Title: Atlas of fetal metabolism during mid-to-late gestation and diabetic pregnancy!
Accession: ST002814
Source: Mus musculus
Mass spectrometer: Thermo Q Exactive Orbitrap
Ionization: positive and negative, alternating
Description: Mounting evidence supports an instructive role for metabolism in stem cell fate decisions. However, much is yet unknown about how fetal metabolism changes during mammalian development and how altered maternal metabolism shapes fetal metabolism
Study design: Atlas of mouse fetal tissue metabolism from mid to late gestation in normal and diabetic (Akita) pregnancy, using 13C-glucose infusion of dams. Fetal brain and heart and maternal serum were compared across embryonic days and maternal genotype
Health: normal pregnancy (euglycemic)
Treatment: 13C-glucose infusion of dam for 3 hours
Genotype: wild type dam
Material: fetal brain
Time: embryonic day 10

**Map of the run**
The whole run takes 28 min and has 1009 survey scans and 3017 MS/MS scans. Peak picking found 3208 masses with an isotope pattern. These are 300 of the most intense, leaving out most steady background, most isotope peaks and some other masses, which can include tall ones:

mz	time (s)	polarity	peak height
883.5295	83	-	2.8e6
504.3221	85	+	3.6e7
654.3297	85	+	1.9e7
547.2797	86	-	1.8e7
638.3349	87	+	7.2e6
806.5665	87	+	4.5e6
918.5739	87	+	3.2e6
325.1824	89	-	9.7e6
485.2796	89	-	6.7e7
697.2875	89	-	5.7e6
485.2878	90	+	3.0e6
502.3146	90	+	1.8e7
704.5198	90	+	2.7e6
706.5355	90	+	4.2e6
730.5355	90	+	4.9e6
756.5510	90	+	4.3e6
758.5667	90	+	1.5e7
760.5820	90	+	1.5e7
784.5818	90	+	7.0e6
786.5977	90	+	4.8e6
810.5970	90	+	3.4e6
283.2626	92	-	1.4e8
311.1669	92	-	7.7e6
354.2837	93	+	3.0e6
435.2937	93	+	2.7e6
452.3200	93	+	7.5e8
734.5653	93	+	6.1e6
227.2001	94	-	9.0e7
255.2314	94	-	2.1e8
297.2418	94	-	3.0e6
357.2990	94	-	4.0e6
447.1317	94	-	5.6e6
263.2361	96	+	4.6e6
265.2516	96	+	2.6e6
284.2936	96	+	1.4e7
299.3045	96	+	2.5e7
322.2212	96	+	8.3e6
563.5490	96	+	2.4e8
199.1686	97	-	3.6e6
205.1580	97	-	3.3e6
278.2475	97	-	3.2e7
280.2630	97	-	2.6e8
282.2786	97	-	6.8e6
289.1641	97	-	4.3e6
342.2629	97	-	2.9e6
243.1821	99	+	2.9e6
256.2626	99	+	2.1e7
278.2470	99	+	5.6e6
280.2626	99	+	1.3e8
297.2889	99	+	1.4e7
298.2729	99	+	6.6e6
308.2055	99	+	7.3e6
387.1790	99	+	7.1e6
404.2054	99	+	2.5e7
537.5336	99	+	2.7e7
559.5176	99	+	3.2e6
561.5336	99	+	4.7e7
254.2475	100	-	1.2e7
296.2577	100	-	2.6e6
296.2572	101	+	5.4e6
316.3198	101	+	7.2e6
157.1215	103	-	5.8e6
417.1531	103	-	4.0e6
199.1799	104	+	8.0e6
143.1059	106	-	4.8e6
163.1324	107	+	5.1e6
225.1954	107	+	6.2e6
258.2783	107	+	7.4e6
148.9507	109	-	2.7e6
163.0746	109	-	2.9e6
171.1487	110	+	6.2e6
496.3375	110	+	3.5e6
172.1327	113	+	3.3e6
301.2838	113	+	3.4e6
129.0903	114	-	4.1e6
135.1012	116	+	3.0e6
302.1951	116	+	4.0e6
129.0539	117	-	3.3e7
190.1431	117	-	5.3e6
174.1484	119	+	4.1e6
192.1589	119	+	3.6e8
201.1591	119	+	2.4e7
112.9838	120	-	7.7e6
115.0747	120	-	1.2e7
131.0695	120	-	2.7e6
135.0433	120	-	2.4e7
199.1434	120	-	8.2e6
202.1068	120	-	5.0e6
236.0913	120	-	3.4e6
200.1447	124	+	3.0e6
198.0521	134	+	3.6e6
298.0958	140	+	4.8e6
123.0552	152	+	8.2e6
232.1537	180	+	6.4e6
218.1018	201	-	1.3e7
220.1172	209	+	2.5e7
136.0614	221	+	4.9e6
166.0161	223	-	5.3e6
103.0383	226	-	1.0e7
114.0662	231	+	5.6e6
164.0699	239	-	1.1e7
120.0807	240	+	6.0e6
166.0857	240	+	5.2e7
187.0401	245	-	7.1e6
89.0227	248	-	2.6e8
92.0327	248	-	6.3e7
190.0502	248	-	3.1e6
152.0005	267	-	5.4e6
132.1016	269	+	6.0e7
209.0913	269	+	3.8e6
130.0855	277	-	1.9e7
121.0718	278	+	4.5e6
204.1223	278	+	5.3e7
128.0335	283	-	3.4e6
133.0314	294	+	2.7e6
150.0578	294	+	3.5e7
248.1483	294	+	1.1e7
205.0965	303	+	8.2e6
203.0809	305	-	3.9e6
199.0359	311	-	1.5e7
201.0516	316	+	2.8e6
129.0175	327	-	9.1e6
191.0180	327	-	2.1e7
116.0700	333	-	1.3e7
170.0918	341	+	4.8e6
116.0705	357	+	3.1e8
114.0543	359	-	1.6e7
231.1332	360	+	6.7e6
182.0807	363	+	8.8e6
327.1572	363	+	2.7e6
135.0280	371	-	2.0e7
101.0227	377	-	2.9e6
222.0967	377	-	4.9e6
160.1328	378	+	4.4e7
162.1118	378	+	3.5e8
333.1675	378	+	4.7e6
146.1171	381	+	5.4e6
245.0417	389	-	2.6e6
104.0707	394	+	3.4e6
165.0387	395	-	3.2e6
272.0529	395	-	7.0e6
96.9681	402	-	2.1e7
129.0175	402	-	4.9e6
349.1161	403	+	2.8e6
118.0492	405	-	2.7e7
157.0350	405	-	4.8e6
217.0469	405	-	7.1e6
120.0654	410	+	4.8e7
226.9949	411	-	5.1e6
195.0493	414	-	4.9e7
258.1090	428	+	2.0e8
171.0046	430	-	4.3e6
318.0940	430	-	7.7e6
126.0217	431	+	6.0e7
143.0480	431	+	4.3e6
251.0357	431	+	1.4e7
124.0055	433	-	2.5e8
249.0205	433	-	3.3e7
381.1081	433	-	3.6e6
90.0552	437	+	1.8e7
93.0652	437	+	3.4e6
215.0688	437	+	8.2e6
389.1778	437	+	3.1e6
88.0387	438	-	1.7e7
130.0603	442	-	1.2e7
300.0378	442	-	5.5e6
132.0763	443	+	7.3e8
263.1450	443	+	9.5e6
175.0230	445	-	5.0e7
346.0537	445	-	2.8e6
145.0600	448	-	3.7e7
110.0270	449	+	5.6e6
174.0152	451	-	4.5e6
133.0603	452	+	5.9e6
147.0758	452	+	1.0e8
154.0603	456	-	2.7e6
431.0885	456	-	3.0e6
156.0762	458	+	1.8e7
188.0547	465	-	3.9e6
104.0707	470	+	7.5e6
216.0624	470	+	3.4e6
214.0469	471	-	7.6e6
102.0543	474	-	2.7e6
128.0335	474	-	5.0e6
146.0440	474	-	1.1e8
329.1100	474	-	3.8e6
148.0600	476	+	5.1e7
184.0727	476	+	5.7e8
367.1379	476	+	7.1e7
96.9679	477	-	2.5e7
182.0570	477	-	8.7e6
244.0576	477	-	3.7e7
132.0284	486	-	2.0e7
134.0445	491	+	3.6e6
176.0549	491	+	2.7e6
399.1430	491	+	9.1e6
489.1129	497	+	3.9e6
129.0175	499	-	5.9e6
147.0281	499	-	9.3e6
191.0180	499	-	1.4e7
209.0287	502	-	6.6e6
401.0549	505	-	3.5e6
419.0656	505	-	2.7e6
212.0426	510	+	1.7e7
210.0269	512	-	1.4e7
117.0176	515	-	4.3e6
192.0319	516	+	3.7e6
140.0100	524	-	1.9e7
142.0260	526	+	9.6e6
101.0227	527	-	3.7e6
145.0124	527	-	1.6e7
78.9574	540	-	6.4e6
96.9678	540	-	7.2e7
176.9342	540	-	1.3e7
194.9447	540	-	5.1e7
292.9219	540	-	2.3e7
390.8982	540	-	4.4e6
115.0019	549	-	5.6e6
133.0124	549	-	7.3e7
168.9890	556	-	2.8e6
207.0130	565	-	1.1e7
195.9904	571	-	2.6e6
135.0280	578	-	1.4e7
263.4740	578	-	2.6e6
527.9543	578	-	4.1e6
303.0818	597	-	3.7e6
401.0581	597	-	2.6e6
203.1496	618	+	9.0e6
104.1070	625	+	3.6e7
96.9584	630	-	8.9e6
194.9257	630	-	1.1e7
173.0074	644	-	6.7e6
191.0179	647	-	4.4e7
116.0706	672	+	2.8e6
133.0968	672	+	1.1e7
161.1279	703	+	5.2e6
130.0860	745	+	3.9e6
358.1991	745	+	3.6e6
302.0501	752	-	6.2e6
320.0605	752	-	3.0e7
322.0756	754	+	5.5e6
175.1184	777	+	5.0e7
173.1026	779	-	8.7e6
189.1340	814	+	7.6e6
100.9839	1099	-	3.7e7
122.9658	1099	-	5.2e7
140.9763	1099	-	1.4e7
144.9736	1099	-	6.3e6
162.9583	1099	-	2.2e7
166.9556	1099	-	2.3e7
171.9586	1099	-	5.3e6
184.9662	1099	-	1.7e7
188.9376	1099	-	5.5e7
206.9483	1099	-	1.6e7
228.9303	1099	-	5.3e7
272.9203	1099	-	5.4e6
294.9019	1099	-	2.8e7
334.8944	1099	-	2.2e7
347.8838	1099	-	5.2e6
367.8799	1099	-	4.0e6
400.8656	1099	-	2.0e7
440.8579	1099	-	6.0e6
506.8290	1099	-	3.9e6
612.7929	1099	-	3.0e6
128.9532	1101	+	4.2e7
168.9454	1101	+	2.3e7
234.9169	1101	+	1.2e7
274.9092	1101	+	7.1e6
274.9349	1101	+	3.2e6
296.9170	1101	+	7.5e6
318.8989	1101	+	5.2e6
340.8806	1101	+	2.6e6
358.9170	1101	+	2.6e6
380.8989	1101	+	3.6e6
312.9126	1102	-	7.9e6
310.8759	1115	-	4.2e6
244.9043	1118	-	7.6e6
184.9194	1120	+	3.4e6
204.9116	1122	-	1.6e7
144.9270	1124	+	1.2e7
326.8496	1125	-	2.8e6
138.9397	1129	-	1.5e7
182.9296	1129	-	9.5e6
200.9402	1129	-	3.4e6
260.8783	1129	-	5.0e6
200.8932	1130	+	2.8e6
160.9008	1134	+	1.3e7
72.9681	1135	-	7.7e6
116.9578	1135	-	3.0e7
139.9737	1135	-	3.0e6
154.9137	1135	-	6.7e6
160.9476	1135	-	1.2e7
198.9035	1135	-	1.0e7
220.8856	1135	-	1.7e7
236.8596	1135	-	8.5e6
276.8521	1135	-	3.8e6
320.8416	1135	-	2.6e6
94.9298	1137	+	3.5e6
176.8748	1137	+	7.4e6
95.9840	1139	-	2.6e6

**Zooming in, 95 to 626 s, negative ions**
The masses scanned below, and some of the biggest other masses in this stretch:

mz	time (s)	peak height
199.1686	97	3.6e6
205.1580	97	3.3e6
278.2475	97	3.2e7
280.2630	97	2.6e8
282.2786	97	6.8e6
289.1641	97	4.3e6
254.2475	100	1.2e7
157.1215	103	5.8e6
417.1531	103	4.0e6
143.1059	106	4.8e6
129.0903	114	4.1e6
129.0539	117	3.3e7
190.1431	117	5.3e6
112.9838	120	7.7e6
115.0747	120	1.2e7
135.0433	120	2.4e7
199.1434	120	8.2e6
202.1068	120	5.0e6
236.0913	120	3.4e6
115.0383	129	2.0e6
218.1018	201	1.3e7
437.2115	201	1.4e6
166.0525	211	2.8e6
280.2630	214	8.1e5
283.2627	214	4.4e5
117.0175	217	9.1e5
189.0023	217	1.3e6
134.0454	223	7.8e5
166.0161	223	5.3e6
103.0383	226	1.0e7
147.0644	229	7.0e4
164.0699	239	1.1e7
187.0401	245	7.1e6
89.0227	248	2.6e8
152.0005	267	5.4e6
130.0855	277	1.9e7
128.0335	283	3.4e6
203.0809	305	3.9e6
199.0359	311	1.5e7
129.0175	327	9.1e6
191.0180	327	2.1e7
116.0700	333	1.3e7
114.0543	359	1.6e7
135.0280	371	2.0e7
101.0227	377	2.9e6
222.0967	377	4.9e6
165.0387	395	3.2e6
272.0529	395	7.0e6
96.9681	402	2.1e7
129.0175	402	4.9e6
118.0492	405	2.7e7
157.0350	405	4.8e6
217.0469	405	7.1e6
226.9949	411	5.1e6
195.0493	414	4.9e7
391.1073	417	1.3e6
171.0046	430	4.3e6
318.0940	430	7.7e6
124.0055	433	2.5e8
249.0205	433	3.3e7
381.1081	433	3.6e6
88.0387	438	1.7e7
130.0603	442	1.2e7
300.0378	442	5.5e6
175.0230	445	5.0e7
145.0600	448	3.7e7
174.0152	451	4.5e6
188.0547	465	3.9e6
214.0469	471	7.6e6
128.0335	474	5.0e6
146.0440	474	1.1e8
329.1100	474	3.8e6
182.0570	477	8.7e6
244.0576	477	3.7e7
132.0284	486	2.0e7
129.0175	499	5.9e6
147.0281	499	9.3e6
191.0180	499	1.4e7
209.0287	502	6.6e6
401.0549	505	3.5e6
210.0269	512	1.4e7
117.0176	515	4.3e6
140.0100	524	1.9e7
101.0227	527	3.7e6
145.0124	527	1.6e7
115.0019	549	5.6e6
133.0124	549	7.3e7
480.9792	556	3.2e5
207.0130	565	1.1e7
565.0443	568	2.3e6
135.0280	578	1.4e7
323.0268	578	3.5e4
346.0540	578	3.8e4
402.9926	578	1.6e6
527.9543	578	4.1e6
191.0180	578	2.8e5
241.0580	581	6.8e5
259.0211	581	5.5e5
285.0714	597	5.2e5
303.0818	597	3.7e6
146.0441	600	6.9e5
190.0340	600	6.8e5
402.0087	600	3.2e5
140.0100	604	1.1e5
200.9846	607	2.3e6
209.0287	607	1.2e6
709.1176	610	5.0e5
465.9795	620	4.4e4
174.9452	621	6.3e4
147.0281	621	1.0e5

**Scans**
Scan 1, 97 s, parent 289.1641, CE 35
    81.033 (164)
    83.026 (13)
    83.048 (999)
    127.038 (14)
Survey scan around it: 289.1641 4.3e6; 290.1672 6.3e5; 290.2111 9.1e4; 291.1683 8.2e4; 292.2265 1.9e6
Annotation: Likely formula C14H26O6 ([M-H]-, ion C14H25O6-). Much of the strong signal is not assigned to this ion.

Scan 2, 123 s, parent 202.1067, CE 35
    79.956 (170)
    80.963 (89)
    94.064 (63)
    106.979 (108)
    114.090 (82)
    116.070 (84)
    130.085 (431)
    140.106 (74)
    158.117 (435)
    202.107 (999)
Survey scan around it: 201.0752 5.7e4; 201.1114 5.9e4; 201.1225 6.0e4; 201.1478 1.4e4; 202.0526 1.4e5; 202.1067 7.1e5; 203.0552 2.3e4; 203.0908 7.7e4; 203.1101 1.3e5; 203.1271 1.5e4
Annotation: Best ion formula, uncertain: C9H16NO4-. This spectrum alone may not be enough to confirm it.

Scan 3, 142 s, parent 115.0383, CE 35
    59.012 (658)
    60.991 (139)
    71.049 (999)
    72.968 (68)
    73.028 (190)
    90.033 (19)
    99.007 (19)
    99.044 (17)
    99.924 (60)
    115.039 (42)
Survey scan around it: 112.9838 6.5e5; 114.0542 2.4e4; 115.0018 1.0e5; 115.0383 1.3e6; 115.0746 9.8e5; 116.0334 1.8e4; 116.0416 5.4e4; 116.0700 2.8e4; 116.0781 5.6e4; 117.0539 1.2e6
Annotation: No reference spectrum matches. No confident formula. Neutral losses: C2H2O to 73.028, CO2 to 71.049.

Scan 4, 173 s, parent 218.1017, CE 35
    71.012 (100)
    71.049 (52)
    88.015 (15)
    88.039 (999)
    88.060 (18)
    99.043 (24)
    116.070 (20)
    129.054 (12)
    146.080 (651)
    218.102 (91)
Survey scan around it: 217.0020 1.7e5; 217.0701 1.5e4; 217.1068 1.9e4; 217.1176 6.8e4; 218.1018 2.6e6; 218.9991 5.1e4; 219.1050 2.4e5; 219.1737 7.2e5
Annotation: C9H17NO5, seen as [M-H]-; assigned to pantothenic acid, CC(C)(CO)C(O)C(=O)NCCC(=O)O.

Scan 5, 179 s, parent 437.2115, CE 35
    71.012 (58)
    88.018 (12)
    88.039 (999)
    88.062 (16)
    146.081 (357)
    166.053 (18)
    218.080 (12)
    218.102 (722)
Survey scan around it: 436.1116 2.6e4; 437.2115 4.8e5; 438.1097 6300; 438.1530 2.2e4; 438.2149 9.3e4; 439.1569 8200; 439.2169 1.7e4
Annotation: Elutes with scan 4, and the two masses fit one molecule, C9H17NO5, as [M-H]- there and [2M-H]- here. The ion is then C18H33N2O10-.

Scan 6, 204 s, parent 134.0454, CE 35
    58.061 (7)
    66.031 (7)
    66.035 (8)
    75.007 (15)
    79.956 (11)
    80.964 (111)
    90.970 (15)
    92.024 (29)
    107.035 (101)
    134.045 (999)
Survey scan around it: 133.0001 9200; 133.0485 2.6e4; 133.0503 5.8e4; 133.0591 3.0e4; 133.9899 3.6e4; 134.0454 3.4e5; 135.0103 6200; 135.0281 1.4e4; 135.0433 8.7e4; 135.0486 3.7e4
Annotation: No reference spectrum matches. No confident formula. Neutral losses: HCN to 107.035. Low-mass fragments fit 66.035 C4H4N-.

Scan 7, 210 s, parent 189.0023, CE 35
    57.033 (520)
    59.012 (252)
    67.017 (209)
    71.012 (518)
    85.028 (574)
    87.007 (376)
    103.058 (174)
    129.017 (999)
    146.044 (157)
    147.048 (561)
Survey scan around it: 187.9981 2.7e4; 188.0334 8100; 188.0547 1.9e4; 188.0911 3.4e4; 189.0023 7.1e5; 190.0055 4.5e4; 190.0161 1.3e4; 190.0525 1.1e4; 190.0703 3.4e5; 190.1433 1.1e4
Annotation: Best ion formula, uncertain: C6H5O7-. This scan alone may not settle the call. Much of the strong signal is not assigned to this ion.

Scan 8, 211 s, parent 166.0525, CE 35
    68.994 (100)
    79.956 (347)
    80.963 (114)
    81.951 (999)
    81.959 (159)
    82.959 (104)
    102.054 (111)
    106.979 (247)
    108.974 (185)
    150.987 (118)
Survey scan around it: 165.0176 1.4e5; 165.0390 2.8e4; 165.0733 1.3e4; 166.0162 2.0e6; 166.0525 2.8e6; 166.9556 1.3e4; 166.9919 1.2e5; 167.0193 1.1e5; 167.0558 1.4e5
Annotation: Likely inorganic or metal-containing ion. Confidence 0.80.

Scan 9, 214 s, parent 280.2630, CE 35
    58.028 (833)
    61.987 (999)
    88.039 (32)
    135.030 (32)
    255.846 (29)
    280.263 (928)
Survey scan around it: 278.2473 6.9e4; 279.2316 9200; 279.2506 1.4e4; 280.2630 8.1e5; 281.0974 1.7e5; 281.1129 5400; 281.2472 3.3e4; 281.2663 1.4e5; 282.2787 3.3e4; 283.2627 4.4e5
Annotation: Best ion formula, uncertain: C18H34NO-. This scan alone may not settle the call. Much of the strong signal is not assigned to this ion.

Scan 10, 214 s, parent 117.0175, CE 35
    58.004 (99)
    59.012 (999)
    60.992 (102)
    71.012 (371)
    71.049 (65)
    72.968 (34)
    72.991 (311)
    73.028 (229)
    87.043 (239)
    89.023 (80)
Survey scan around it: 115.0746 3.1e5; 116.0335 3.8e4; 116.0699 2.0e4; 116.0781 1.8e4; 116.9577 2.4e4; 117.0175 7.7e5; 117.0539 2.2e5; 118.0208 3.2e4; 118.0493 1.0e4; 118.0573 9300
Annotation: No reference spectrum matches. No confident formula. Neutral losses: CO2 to 73.028, CH2O2 to 71.012.

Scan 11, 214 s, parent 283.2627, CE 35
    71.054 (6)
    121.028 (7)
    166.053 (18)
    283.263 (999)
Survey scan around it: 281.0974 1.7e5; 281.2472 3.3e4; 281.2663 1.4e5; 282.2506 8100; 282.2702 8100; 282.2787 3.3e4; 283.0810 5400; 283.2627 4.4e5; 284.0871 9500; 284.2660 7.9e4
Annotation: Best ion formula, uncertain: C18H35O2-.

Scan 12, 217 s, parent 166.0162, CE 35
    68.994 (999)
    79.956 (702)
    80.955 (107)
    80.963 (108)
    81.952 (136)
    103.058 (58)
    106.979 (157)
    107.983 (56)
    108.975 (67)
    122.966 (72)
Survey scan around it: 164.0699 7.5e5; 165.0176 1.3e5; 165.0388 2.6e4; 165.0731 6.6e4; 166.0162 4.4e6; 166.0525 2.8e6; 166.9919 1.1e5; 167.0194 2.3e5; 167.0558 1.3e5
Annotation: Likely inorganic or metal-containing ion. Confidence 0.80.

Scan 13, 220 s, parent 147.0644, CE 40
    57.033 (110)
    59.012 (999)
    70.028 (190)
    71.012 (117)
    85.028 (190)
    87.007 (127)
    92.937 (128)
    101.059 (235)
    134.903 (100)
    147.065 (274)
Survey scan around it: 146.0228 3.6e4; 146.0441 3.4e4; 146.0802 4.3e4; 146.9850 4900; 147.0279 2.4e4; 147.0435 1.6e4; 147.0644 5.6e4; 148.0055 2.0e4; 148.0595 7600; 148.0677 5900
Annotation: Ion formula C6H11O4-; adduct and structure open. This scan alone may not settle the call. Much of the strong signal is not assigned to this ion.

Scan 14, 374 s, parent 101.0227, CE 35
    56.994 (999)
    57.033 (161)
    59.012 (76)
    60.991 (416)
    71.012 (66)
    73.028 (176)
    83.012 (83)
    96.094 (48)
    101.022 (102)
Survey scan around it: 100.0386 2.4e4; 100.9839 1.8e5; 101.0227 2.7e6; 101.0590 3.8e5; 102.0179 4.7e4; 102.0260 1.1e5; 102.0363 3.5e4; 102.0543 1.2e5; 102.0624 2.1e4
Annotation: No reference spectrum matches. No confident formula. Neutral losses: CO to 73.028, CO2 to 57.033.

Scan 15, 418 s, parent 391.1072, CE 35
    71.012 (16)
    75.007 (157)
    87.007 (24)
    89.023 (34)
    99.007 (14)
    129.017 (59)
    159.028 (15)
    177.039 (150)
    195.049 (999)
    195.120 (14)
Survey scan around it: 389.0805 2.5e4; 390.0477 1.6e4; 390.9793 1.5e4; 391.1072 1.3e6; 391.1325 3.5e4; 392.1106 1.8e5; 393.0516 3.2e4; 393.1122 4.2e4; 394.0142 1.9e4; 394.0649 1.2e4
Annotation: Best ion formula, uncertain: C12H23O14-. Another ion of the same compound would help confirm this.

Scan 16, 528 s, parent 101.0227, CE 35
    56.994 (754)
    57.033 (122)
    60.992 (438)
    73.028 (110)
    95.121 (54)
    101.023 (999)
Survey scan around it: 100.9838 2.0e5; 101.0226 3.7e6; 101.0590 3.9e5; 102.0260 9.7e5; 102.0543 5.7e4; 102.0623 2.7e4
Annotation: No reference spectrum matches. No confident formula. Neutral losses: CO to 73.028, CO2 to 57.033.

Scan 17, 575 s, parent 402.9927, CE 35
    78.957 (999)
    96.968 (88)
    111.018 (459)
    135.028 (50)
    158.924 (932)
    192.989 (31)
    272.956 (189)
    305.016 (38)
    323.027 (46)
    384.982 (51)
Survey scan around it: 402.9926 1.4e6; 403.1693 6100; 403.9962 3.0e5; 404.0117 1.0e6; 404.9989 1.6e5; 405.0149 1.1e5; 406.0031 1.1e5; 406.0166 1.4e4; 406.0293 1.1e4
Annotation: Ion formula C9H13N2O12P2-; adduct and structure open. Much of the strong signal is not assigned to this ion.

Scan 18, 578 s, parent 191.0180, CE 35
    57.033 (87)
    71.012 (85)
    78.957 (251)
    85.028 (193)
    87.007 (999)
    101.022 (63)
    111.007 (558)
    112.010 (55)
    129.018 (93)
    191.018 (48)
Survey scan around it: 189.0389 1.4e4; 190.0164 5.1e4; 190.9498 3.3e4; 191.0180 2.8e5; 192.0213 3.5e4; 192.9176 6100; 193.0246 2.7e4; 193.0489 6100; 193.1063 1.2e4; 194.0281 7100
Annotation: Ion formula C6H7O7-; adduct and structure open. This scan alone may not settle the call. Much of the strong signal is not assigned to this ion.

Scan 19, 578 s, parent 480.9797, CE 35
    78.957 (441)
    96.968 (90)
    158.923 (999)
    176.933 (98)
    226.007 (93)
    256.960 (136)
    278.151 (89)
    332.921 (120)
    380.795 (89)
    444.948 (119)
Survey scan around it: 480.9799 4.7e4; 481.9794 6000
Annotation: Ion formula C10H16N2O14P3-; adduct and structure open. Much of the strong signal is not assigned to this ion.

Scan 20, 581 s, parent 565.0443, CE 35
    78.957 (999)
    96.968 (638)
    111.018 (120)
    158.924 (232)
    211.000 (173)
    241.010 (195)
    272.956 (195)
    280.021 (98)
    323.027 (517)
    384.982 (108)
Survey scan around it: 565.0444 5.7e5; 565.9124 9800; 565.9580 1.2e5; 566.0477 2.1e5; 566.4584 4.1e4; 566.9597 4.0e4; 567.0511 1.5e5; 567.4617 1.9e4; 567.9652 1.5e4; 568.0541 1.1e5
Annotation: [M-H]- of C15H24N2O17P2; probably Uridine diphosphate glucose, O=c1nc(O)ccn1C1OC(COP(=O)(O)OP(=O)(O)OC2OC(CO)C(O)C(O)C2O)C(O)C1O or a near isomer. Much of the strong signal is not assigned to this ion.

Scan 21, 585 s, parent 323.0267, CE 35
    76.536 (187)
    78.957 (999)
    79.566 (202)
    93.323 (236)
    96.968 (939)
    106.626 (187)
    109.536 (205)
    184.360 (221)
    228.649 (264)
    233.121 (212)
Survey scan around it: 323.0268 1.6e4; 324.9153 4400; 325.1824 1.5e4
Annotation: Likely formula C9H13N2O9P ([M-H]-, ion C9H12N2O9P-). Much of the strong signal is not assigned to this ion.

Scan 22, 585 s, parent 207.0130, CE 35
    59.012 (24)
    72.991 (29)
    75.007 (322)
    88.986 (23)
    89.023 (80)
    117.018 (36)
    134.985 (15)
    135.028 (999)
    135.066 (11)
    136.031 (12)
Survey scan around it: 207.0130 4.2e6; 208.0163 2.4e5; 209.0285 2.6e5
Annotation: Best ion formula, uncertain: C6H7O8-. This scan alone may not settle the call. Much of the strong signal is not assigned to this ion.

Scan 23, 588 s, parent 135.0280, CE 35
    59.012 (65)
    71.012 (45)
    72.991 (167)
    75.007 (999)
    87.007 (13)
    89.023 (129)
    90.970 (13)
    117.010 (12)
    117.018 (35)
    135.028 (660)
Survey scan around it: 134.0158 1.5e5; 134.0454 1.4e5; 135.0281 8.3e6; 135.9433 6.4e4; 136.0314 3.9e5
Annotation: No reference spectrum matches. No confident formula. Neutral losses: CH2O2 to 89.023, C2H4O2 to 75.007.

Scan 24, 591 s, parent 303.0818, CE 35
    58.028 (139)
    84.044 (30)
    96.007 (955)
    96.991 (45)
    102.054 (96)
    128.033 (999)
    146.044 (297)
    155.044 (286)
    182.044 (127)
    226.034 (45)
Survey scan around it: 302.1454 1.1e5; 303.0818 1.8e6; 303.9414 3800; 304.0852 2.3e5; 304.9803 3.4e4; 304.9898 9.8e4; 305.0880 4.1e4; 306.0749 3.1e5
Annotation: Neutral formula C11H16N2O8 ([M-H]-); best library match spaglumic acid, SMILES CC(=O)NC(CC(=O)O)C(=O)NC(CCC(=O)O)C(=O)O. (Organic acids and derivatives > Carboxylic acids and derivatives)

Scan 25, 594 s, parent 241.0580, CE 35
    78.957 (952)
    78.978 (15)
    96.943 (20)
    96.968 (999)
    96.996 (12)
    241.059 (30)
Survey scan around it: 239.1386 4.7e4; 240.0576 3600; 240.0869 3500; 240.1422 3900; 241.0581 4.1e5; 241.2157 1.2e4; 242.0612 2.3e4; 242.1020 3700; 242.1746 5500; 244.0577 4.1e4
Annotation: Likely formula C6H15N2O6P ([M-H]-, ion C6H14N2O6P-). Much of the strong signal is not assigned to this ion.

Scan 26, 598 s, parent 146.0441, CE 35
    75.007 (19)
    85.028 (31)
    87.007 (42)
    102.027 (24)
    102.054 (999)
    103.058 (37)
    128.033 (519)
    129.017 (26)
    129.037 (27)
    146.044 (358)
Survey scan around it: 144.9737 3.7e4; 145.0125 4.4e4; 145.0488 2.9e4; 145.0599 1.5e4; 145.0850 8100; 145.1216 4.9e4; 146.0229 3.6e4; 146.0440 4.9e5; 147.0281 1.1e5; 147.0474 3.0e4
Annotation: Ion formula C5H8NO4-; adduct and structure open. This scan alone may not settle the call.

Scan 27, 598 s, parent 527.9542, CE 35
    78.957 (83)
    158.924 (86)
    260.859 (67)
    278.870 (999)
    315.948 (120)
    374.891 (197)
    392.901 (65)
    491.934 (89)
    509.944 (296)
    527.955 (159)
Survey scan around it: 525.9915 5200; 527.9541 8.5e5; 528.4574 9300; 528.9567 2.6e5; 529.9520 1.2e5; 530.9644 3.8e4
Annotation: Likely inorganic or metal-containing ion. Confidence 0.80.

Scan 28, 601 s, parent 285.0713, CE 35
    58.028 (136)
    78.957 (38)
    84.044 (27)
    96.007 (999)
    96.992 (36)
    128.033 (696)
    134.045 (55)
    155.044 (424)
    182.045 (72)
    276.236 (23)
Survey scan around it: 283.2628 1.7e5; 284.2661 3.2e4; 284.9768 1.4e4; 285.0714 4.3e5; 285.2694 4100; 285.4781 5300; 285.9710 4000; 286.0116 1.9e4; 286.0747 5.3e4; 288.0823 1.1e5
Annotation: Comes out with scan 24, and the two masses fit one molecule, C11H16N2O8, as [M-H]- there and [M-H-H2O]- here. That would make the ion C11H13N2O7-.

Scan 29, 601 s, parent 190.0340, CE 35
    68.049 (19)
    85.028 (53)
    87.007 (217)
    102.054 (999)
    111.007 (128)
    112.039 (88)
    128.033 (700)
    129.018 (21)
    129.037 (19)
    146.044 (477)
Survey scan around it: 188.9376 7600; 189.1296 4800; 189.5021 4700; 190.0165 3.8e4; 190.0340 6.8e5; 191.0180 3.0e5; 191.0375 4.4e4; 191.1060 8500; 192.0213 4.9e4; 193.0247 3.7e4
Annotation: Best ion formula, uncertain: C6H8NO6-. This spectrum alone may not be enough to confirm it. Much of the strong signal is not assigned to this ion.

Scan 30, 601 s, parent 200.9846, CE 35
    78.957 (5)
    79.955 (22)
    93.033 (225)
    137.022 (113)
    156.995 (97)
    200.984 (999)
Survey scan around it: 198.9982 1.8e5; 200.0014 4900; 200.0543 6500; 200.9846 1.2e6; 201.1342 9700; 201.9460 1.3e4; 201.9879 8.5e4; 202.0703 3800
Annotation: Likely formula C7H6O5S ([M-H]-, ion C7H5O5S-).

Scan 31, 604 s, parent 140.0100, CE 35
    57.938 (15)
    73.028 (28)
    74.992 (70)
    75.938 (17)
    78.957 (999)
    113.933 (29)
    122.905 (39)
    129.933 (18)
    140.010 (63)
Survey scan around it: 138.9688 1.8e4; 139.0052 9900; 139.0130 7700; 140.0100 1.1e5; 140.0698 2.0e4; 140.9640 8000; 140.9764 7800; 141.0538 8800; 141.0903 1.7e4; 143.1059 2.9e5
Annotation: Best ion formula, uncertain: C2H7NO4P-. This scan alone may not settle the call. Much of the strong signal is not assigned to this ion.

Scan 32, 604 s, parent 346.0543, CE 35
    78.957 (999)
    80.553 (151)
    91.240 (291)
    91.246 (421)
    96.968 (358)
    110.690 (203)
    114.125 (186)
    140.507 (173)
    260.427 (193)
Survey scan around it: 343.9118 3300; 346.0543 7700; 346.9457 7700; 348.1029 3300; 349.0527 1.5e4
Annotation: Ion formula C10H13N5O7P-; adduct and structure open. This scan alone may not settle the call. Much of the strong signal is not assigned to this ion.

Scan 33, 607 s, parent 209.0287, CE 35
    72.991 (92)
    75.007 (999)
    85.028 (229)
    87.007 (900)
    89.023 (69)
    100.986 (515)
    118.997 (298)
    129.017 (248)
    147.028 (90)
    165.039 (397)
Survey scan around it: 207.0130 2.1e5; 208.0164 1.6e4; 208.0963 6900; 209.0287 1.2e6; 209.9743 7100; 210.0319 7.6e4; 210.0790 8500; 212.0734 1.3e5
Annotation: Likely formula C6H10O8 ([M-H]-, ion C6H9O8-). Much of the strong signal is not assigned to this ion.

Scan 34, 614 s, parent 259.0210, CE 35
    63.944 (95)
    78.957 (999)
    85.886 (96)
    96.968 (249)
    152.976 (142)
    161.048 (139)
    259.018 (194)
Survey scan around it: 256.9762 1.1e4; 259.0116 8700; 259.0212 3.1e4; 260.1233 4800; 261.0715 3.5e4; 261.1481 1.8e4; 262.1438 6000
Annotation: Likely formula C6H13O9P ([M-H]-, ion C6H12O9P-). Much of the strong signal is not assigned to this ion.

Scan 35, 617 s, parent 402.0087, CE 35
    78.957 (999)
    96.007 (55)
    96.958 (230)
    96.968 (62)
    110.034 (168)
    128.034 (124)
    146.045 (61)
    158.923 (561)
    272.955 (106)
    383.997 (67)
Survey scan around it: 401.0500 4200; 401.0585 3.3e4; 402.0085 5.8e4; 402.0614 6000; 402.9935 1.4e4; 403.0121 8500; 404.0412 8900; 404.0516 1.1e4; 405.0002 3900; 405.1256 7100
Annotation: Ion formula C9H14N3O11P2-; adduct and structure open. This scan alone may not settle the call. Much of the strong signal is not assigned to this ion.

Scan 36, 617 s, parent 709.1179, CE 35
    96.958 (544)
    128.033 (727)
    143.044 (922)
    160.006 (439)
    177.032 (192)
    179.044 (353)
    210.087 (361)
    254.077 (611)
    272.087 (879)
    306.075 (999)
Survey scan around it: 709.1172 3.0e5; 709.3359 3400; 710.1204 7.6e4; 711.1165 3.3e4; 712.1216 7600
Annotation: Ion C39H20ClF2N6O4-; neutral C39H21ClF2N6O4, RDBE 31; structure open.

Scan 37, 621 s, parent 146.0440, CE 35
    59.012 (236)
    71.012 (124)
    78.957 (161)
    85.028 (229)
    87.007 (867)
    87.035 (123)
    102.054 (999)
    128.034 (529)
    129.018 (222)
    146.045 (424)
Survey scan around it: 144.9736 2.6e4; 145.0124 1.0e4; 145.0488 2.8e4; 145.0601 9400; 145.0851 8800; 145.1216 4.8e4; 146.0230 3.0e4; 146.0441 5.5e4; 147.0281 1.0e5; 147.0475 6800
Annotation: Best ion formula, uncertain: C5H8NO4-. This scan alone may not settle the call.

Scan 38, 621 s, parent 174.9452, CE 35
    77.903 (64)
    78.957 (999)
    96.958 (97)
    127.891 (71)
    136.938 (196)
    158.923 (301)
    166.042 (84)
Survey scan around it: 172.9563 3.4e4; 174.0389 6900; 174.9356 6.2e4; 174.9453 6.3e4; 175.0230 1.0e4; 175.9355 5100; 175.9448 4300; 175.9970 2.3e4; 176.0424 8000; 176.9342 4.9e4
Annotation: Likely inorganic or metal-containing ion. Confidence 0.80. The spectrum may be mixed.

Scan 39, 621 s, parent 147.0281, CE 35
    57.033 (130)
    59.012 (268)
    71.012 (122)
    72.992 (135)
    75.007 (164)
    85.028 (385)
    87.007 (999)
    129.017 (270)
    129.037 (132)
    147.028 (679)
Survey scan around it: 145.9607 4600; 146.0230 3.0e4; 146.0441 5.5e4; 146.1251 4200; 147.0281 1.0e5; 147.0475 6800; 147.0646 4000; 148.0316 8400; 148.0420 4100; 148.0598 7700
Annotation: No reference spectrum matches. No confident formula. Neutral losses: H2O to 129.017, C2H4O2 to 87.007.

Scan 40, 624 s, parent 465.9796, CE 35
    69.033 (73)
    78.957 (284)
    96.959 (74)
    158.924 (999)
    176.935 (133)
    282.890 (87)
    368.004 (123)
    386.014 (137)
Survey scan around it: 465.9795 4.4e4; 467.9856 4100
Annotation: Fragments: 386.014 C9H14N3O10P2-, 368.004 C9H12N3O9P2-. [M-H]- of C9H16N3O13P3; best candidate, uncertain: dCTP, Nc1ccn(C2CC(O)C(COP(=O)(O)OP(=O)(O)OP(=O)(O)O)O2)c(=O)n1. Much of the strong signal is not assigned to this ion.

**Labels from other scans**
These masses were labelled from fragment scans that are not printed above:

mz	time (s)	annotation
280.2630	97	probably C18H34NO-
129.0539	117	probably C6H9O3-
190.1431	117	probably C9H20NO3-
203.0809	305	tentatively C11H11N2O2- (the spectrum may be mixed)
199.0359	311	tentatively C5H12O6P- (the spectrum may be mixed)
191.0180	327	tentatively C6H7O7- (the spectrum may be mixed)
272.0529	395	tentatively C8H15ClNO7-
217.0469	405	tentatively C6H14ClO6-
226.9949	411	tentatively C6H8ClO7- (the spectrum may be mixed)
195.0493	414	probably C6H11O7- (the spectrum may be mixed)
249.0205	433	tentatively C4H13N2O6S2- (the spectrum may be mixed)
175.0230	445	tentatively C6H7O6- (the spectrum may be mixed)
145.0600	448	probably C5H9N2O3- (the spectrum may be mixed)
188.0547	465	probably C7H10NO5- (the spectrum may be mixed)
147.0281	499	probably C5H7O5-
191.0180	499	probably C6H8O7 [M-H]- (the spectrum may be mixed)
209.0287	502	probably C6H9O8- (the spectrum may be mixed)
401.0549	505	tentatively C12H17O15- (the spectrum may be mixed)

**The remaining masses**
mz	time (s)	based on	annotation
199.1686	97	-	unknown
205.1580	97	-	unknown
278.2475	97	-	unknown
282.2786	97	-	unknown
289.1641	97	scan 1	probably C14H26O6 [M-H]- (the spectrum may be mixed)
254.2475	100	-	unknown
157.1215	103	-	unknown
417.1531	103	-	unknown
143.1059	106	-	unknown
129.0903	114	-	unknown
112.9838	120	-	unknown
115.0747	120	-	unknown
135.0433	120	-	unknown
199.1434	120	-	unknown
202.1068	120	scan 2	tentatively C9H16NO4-
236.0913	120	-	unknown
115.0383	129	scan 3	unknown
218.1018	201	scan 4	likely pantothenic acid, C9H17NO5 [M-H]-
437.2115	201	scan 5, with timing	probably [2M-H]- of the molecule that gives 218.1018 (likely pantothenic acid)
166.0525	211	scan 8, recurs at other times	probably an inorganic or metal-containing ion (perhaps background, or a peak's tail)
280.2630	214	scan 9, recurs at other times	tentatively C18H34NO- (the spectrum may be mixed) (perhaps background, or a peak's tail)
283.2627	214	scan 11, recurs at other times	tentatively C18H35O2- (perhaps background, or a peak's tail)
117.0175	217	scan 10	unknown
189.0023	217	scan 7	tentatively C6H5O7- (the spectrum may be mixed)
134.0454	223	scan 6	unknown
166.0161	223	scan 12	probably an inorganic or metal-containing ion
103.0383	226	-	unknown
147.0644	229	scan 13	probably C6H11O4- (the spectrum may be mixed)
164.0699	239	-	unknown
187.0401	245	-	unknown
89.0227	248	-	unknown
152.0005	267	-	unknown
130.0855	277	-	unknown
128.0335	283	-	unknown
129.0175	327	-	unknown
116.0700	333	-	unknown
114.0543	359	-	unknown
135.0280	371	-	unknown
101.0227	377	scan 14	unknown
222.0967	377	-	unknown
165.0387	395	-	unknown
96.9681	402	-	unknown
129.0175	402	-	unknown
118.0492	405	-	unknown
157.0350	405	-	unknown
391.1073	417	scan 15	tentatively C12H23O14-
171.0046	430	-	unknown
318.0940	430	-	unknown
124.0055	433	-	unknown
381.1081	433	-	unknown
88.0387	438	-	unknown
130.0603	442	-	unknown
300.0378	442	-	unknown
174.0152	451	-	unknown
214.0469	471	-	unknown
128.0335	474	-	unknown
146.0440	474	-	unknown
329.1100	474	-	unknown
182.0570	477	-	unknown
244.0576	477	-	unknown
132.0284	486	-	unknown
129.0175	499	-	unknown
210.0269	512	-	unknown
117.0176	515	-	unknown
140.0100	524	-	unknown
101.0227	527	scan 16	unknown
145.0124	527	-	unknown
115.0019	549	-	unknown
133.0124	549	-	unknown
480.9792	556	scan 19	probably C10H16N2O14P3- (the spectrum may be mixed)
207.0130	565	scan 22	tentatively C6H7O8- (the spectrum may be mixed)
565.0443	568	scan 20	likely Uridine diphosphate glucose or an isomer, C15H24N2O17P2 [M-H]- (the spectrum may be mixed)
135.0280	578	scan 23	unknown
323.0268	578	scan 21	probably C9H13N2O9P [M-H]- (the spectrum may be mixed)
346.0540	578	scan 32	probably C10H13N5O7P- (the spectrum may be mixed)
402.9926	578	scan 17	probably C9H13N2O12P2- (the spectrum may be mixed)
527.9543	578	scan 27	probably an inorganic or metal-containing ion
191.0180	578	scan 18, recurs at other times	probably C6H7O7- (the spectrum may be mixed) (perhaps background, or a peak's tail)
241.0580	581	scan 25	probably C6H15N2O6P [M-H]- (the spectrum may be mixed)
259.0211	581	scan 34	probably C6H13O9P [M-H]- (the spectrum may be mixed)
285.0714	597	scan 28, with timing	probably [M-H-H2O]- of the molecule that gives 303.0818 (putatively spaglumic acid)
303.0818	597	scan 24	putatively spaglumic acid, C11H16N2O8 [M-H]-
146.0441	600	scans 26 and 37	probably C5H8NO4-
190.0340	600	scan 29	tentatively C6H8NO6- (the spectrum may be mixed)
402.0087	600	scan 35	probably C9H14N3O11P2- (the spectrum may be mixed)
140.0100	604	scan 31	tentatively C2H7NO4P- (the spectrum may be mixed)
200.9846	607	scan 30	probably C7H6O5S [M-H]-
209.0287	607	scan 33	probably C6H10O8 [M-H]- (the spectrum may be mixed)
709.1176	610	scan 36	C39H20ClF2N6O4-
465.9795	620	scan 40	tentatively dCTP, C9H16N3O13P3 [M-H]- (the spectrum may be mixed)
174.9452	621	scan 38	probably an inorganic or metal-containing ion
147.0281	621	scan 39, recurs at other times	unknown (perhaps background, or a peak's tail)

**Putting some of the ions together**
- At 201 s, 2 masses probably come from one molecule, likely pantothenic acid (C9H17NO5): 218.1018 [M-H]- and 437.2115 [2M-H]-.
- At 597 s, 2 masses probably come from one molecule, putatively spaglumic acid (C11H16N2O8): 303.0818 [M-H]- and 285.0714 [M-H-H2O]-.